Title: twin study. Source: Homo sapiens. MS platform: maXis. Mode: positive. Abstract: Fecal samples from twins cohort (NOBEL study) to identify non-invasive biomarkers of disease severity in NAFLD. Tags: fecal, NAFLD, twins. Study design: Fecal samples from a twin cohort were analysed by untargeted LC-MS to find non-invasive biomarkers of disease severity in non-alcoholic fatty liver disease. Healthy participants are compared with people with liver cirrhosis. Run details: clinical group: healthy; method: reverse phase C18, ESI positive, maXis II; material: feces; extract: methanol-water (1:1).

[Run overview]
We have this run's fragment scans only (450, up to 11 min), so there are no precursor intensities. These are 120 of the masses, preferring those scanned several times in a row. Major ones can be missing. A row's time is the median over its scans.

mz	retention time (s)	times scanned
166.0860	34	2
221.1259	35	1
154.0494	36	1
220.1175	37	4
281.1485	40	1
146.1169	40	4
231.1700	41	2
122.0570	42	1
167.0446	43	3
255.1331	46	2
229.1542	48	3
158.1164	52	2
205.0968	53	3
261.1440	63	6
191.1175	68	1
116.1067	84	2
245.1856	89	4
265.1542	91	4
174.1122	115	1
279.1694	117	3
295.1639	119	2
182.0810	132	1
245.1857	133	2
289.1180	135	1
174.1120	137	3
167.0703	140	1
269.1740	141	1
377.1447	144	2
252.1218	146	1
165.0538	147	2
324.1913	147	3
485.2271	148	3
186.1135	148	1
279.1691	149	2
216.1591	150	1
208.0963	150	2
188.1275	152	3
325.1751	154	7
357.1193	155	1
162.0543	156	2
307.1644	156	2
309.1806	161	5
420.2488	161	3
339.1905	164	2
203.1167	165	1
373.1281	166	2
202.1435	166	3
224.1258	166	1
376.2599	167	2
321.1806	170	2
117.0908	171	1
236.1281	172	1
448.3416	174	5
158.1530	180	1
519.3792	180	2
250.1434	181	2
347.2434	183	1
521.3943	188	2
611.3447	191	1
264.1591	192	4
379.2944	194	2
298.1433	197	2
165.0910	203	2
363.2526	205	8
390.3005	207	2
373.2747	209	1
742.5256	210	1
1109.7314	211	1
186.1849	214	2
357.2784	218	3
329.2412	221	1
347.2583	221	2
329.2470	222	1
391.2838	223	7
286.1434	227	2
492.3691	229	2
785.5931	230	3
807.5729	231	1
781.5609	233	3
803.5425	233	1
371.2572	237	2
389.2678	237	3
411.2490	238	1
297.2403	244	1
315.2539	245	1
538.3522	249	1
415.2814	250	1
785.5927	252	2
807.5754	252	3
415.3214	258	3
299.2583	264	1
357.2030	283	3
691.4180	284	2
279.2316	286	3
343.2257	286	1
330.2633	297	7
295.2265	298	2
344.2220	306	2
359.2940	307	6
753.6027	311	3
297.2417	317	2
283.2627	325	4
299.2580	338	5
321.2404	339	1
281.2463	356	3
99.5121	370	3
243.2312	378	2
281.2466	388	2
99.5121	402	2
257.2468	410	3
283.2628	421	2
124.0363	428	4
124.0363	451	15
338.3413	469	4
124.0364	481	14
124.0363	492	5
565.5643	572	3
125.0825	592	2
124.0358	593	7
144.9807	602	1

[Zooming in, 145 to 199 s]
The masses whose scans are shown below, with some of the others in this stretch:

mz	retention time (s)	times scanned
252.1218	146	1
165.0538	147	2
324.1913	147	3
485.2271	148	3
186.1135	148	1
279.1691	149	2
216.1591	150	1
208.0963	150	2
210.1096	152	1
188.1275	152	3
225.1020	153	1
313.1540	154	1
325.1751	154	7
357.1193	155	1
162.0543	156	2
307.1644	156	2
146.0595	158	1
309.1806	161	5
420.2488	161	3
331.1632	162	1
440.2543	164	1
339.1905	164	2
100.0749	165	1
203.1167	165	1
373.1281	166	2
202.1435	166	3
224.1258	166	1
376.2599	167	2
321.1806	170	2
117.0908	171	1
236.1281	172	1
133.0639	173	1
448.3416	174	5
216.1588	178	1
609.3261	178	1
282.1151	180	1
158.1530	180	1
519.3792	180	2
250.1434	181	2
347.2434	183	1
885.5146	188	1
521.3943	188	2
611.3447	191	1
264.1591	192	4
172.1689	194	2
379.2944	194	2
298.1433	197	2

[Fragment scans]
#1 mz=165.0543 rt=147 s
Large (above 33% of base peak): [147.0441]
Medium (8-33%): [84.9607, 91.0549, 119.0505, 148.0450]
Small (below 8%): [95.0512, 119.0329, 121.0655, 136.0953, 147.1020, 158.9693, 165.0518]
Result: Ion formula C9H9O3+; adduct and structure open. Confidence 1.00. Likely class: Cinnamic acids and derivatives.
Peaks: 91.0549 C7H7+ loss of C2H2O3; 147.0441 C9H7O2+ loss of H2O

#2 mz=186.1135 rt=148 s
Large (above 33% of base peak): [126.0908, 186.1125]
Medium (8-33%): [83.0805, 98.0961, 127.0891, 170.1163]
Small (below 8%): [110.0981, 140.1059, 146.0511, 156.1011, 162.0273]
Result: C9H16NO3+; most likely C9H15NO3 as [M+H]+. No structure assigned. Confidence 0.91.
Peaks: 98.0961 C6H12N+ loss of C3H4O3; 126.0908 C7H12NO+ loss of C2H4O2; 140.1059 C8H14NO+ loss of CH2O2; 156.1011 C8H14NO2+ loss of CH2O; 186.1125 C9H16NO3+ (precursor)

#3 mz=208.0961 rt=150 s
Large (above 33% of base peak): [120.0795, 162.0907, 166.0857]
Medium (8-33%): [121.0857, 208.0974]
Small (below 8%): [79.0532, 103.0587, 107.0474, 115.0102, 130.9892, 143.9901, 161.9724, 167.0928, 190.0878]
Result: Comes out with scan 2, and the two masses fit one molecule, C9H15NO3, as [M+H]+ there and [M+Na]+ here. Without that clue: Level 2: N-acetylphenylalanine | C11H13NO3 | [M+H]+ | CC(=O)NC(Cc1ccccc1)C(=O)O.
Peaks: 120.0795 C8H10N+ phenylalanine immonium; 162.0907 C10H12NO+ loss of CH2O2; 166.0857 C9H12NO2+ loss of C2H2O; 208.0974 C11H14NO3+ (precursor)

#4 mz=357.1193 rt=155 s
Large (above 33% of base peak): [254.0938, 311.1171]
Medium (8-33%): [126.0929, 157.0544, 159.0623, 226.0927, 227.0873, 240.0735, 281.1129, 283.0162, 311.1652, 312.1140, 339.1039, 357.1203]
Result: Not annotated.

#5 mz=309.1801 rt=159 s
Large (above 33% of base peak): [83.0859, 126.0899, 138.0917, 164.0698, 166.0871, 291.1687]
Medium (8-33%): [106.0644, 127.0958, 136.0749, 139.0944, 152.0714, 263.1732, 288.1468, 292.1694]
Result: Ion formula C16H25N2O4+; adduct and structure open. Confidence 0.94.
Peaks: 83.0859 C6H11+; 106.0644 C7H8N+; 126.0899 C7H12NO+; 136.0749 C8H10NO+; 138.0917 C8H12NO+; 164.0698 C9H10NO2+; 263.1732 C15H23N2O2+ loss of CH2O2; 291.1687 C16H23N2O3+ loss of H2O

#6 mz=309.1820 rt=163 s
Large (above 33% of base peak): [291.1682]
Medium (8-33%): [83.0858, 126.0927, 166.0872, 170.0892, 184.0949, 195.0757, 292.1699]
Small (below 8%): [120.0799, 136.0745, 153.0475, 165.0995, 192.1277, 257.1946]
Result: C16H25N2O4+; most likely C16H24N2O4 as [M+H]+. No structure assigned. This scan alone may not settle the call. Confidence 0.71.
Peaks: 83.0858 C6H11+; 120.0799 C8H10N+; 136.0745 C8H10NO+; 195.0757 C9H11N2O3+; 291.1682 C16H23N2O3+ loss of H2O
Ranked candidates for C16H24N2O4 [M+H]+: 0.12 C=CCC(CC=C)(C(=O)O)C(=O)NC(=O)NC1CCCCC1; 0.88 none of these

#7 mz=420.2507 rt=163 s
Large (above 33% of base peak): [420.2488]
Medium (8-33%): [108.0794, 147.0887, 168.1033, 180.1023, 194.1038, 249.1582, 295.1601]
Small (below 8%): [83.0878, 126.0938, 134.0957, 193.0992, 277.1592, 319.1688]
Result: Best ion formula, uncertain: C22H34N3O5+. This scan alone may not settle the call. Confidence 0.70.
Peaks: 108.0794 C7H10N+; 134.0957 C9H12N+; 180.1023 C10H14NO2+; 194.1038 C10H14N2O2+•; 249.1582 C14H21N2O2+; 277.1592 C20H21O+; 319.1688 C20H21N3O+•; 420.2488 C22H34N3O5+ (precursor)

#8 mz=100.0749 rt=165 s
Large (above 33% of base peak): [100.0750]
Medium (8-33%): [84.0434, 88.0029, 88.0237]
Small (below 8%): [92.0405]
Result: Best ion formula, uncertain: C5H10NO+. May be an in-source fragment.

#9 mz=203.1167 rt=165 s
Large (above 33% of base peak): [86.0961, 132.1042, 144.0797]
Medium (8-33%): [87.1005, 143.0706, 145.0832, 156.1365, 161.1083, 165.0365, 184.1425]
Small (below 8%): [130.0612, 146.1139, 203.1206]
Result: C12H15N2O+; most likely C12H14N2O as [M+H]+. No structure assigned.

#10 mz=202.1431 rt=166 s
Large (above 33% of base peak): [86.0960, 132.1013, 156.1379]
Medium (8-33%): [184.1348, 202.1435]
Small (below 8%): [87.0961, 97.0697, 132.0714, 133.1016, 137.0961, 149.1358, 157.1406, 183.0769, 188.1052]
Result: C10H20NO3+; most likely C10H19NO3 as [M+H]+. No structure assigned. Confidence 0.83.
Peaks: 86.0960 C5H12N+; 132.1013 C6H14NO2+ loss of C4H6O; 156.1379 C9H18NO+ loss of CH2O2; 202.1435 C10H20NO3+ (precursor)
Ranked candidates for C10H19NO3 [M+H]+: 0.06 3-methyl-2-(2-methylpropanoylamino)pentanoic acid, CCC(C)C(NC(=O)C(C)C)C(=O)O; 0.04 C4:0 N-Acyl Leucine, CCCC(=O)NC(CC(C)C)C(=O)O; 0.90 none of these

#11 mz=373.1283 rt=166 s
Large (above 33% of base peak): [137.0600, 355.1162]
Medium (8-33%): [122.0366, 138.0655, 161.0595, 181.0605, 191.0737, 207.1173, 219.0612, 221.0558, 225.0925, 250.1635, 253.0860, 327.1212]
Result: C20H21O7+; most likely C20H20O7 as [M+H]+. No structure assigned. Confidence 0.75.
Peaks: 122.0366 C7H6O2+•; 137.0600 C8H9O2+; 161.0595 C10H9O2+; 207.1173 C16H15+; 253.0860 C16H13O3+; 327.1212 C19H19O5+ loss of CH2O2; 355.1162 C20H19O6+ loss of H2O
Ranked candidates for C20H20O7 [M+H]+: 0.20 COc1cc(O)cc(C2OC(=O)C3C(c4cc(O)cc(OC)c4)OCC23)c1; 0.17 COc1cc(C2OC(=O)C3C(c4ccc(O)c(OC)c4)OCC23)ccc1O; 0.63 none of these

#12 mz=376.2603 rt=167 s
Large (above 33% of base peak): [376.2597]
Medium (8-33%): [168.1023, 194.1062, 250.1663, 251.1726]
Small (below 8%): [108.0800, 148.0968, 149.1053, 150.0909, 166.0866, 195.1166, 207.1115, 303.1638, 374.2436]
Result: Best ion formula, uncertain: C21H34N3O3+. This scan alone may not settle the call. Confidence 0.62.
Peaks: 108.0800 C7H10N+; 148.0968 C6H14NO3+; 150.0909 C9H12NO+; 166.0866 C9H12NO2+; 168.1023 C9H14NO2+; 195.1166 C15H15+; 207.1115 C11H15N2O2+; 250.1663 C14H22N2O2+•; 376.2597 C21H34N3O3+ (precursor)

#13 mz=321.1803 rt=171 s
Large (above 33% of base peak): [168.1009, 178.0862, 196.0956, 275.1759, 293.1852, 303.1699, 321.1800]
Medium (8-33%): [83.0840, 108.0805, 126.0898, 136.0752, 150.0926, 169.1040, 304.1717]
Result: C17H25N2O4+; most likely C17H24N2O4 as [M+H]+. No structure assigned. Confidence 0.89.
Peaks: 108.0805 C7H10N+; 136.0752 C8H10NO+; 168.1009 C9H14NO2+; 178.0862 C10H12NO2+; 196.0956 C10H14NO3+; 275.1759 C16H23N2O2+ loss of CH2O2; 293.1852 C16H25N2O3+ loss of CO; 303.1699 C17H23N2O3+ loss of H2O; 321.1800 C17H25N2O4+ (precursor)

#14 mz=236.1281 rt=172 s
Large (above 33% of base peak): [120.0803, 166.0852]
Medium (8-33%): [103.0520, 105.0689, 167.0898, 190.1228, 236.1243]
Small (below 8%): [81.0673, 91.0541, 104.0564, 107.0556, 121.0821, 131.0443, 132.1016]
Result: [M+H]+ of C13H17NO3. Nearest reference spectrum Phe-C4:0, CCCC(=O)NC(Cc1ccccc1)C(=O)O; the fit is partial, so an isomer is as likely.
Peaks: 91.0541 C7H7+; 105.0689 C8H9+; 120.0803 C8H10N+; 166.0852 C9H12NO2+ loss of C4H6O; 190.1228 C12H16NO+ loss of CH2O2

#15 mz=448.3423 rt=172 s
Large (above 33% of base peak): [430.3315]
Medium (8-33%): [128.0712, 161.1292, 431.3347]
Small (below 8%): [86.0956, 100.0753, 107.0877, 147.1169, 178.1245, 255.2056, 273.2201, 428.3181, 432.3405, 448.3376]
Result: Ion formula C27H46NO4+; adduct and structure open. This scan alone may not settle the call. Confidence 0.98.
Peaks: 128.0712 C6H10NO2+; 147.1169 C11H15+; 430.3315 C27H44NO3+ loss of H2O; 448.3376 C27H46NO4+ (precursor)

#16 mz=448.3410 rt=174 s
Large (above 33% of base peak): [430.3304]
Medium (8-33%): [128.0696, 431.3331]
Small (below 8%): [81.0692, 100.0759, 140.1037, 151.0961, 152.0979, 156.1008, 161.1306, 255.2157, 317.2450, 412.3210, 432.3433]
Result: Ion formula C27H46NO4+; adduct and structure open. Confidence 1.00.
Peaks: 128.0696 C6H10NO2+; 430.3304 C27H44NO3+ loss of H2O

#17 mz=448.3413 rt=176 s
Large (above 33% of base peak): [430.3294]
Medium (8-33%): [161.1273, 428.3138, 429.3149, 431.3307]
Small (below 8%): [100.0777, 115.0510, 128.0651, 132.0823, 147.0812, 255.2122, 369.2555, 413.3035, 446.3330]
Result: Ion formula C27H46NO4+; adduct and structure open. This scan alone may not settle the call. Confidence 0.97.
Peaks: 430.3294 C27H44NO3+ loss of H2O

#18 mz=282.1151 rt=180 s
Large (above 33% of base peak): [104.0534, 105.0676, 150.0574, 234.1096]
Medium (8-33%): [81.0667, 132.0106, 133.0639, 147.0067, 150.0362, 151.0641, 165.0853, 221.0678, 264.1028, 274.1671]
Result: C14H20NO3S+; most likely C14H19NO3S as [M+H]+. No structure assigned. Confidence 0.83.
Peaks: 104.0534 C4H10NS+; 132.0106 C4H6NO2S+; 133.0639 C9H9O+; 150.0362 C8H8NS+; 150.0574 C5H12NO2S+; 264.1028 C14H18NO2S+ loss of H2O

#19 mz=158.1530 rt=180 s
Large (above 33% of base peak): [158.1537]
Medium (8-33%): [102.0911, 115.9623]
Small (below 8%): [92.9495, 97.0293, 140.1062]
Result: Best ion formula, uncertain: C9H20NO+. This scan alone may not settle the call.

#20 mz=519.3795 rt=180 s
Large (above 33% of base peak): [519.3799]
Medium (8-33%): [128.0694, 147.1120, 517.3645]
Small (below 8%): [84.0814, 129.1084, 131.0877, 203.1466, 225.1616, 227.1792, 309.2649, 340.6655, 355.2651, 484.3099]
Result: Best ion formula, uncertain: C30H51N2O5+. This scan alone may not settle the call.

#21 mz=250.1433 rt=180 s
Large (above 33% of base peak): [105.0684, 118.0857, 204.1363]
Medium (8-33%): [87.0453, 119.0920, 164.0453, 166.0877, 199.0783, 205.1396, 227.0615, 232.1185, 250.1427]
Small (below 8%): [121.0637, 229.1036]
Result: Ion formula C14H20NO3+; adduct and structure open.

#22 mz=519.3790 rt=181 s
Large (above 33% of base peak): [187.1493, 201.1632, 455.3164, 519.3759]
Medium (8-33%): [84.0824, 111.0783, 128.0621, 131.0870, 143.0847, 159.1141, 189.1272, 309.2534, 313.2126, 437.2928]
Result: Best ion formula, uncertain: C30H51N2O5+. This scan alone may not settle the call.

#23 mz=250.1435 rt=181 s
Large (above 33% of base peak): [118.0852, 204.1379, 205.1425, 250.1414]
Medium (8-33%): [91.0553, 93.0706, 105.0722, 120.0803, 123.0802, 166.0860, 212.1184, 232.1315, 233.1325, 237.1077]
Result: Ion formula C14H20NO3+; adduct and structure open. Confidence 0.98.
Peaks: 93.0706 C7H9+; 118.0852 C5H12NO2+; 120.0803 C8H10N+; 123.0802 C8H11O+; 166.0860 C9H12NO2+ loss of C5H8O; 204.1379 C13H18NO+ loss of CH2O2; 232.1315 C14H18NO2+ loss of H2O; 250.1414 C14H20NO3+ (precursor)

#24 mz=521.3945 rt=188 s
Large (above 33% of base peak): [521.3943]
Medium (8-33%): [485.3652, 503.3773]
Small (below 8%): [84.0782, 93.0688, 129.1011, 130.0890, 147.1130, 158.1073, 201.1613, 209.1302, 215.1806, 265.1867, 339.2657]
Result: Ion formula C30H53N2O5+; adduct and structure open. This scan alone may not settle the call.

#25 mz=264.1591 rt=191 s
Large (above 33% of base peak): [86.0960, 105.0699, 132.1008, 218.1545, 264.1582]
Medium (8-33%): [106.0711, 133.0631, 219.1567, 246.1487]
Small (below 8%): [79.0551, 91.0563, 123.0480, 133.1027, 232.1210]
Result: C15H22NO3+; most likely C15H21NO3 as [M+H]+. No structure assigned. Confidence 0.94.
Peaks: 86.0960 C5H12N+; 105.0699 C8H9+; 132.1008 C6H14NO2+; 218.1545 C14H20NO+ loss of CH2O2; 246.1487 C15H20NO2+ loss of H2O; 264.1582 C15H22NO3+ (precursor)

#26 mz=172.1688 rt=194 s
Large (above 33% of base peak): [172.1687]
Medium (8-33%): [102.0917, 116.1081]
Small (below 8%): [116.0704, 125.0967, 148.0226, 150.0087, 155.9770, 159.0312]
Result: C10H22NO+; most likely C10H21NO as [M+H]+. No structure assigned.

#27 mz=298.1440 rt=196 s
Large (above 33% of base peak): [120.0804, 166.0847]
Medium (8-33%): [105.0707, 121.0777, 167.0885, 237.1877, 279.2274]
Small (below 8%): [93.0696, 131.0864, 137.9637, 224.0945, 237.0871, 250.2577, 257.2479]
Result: [M+H]+ of C18H19NO3; a weak lead is 3-phenyl-2-(3-phenylpropanoylamino)propanoic acid, O=C(CCc1ccccc1)NC(Cc1ccccc1)C(=O)O or something close to it. Confidence 0.51.
Peaks: 93.0696 C7H9+; 120.0804 C8H10N+; 166.0847 C9H12NO2+
Ranked candidates for C18H19NO3 [M+H]+: 0.15 3-phenyl-2-(3-phenylpropanoylamino)propanoic acid, O=C(CCc1ccccc1)NC(Cc1ccccc1)C(=O)O; 0.85 none of these

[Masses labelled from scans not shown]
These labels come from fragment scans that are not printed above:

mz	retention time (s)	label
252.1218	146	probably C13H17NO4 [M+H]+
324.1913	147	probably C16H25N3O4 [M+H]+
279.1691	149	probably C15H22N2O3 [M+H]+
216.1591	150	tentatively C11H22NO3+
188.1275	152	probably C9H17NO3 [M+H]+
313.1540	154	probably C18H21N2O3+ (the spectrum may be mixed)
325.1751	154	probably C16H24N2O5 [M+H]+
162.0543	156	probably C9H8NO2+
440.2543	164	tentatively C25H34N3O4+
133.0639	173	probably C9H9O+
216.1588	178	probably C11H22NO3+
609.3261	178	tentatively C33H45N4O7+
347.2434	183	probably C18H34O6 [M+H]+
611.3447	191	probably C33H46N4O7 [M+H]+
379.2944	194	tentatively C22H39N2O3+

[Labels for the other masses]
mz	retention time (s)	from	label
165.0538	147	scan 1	C9H9O3+
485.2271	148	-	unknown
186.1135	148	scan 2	probably C9H15NO3 [M+H]+
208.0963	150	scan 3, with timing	putatively N-acetylphenylalanine, C11H13NO3 [M+H]+, though it may just be [M+Na]+ of the molecule that gives 186.1135 (C9H15NO3)
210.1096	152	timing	probably [M+Na]+ of the molecule that gives 188.1275 (C9H17NO3)
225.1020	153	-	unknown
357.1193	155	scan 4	unknown
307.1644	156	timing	probably [M+H-H2O]+ of the molecule that gives 325.1751 (C16H24N2O5)
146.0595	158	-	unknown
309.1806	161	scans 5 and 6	probably C16H24N2O4 [M+H]+
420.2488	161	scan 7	tentatively C22H34N3O5+
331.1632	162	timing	probably [M+Na]+ of the molecule that gives 309.1806 (C16H24N2O4)
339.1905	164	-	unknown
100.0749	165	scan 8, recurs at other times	tentatively C5H10NO+ (perhaps background, or a peak's tail)
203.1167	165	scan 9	probably C12H14N2O [M+H]+
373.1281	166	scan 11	probably C20H20O7 [M+H]+
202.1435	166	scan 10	probably C10H19NO3 [M+H]+
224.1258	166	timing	probably [M+Na]+ of the molecule that gives 202.1435 (C10H19NO3)
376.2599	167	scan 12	tentatively C21H34N3O3+
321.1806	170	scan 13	probably C17H24N2O4 [M+H]+
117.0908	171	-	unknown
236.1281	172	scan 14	tentatively Phe-C4:0 or an isomer, C13H17NO3 [M+H]+
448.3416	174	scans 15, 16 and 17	probably C27H46NO4+
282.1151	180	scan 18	probably C14H19NO3S [M+H]+
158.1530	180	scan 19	tentatively C9H20NO+
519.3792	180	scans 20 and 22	tentatively C30H51N2O5+
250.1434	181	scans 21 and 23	probably C14H20NO3+
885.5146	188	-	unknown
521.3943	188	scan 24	probably C30H53N2O5+
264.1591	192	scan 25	probably C15H21NO3 [M+H]+
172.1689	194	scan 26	probably C10H21NO [M+H]+
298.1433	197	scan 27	tentatively 3-phenyl-2-(3-phenylpropanoylamino)propanoic acid or an isomer, C18H19NO3 [M+H]+

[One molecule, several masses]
- At 152 s, 2 masses probably come from one molecule, C9H17NO3: 188.1275 [M+H]+ and 210.1096 [M+Na]+.
- At 154 s, 2 masses probably come from one molecule, C16H24N2O5: 325.1751 [M+H]+ and 307.1644 [M+H-H2O]+.
- At 161 s, 2 masses probably come from one molecule, C16H24N2O4: 309.1806 [M+H]+ and 331.1632 [M+Na]+.
- At 166 s, 2 masses probably come from one molecule, C10H19NO3: 202.1435 [M+H]+ and 224.1258 [M+Na]+.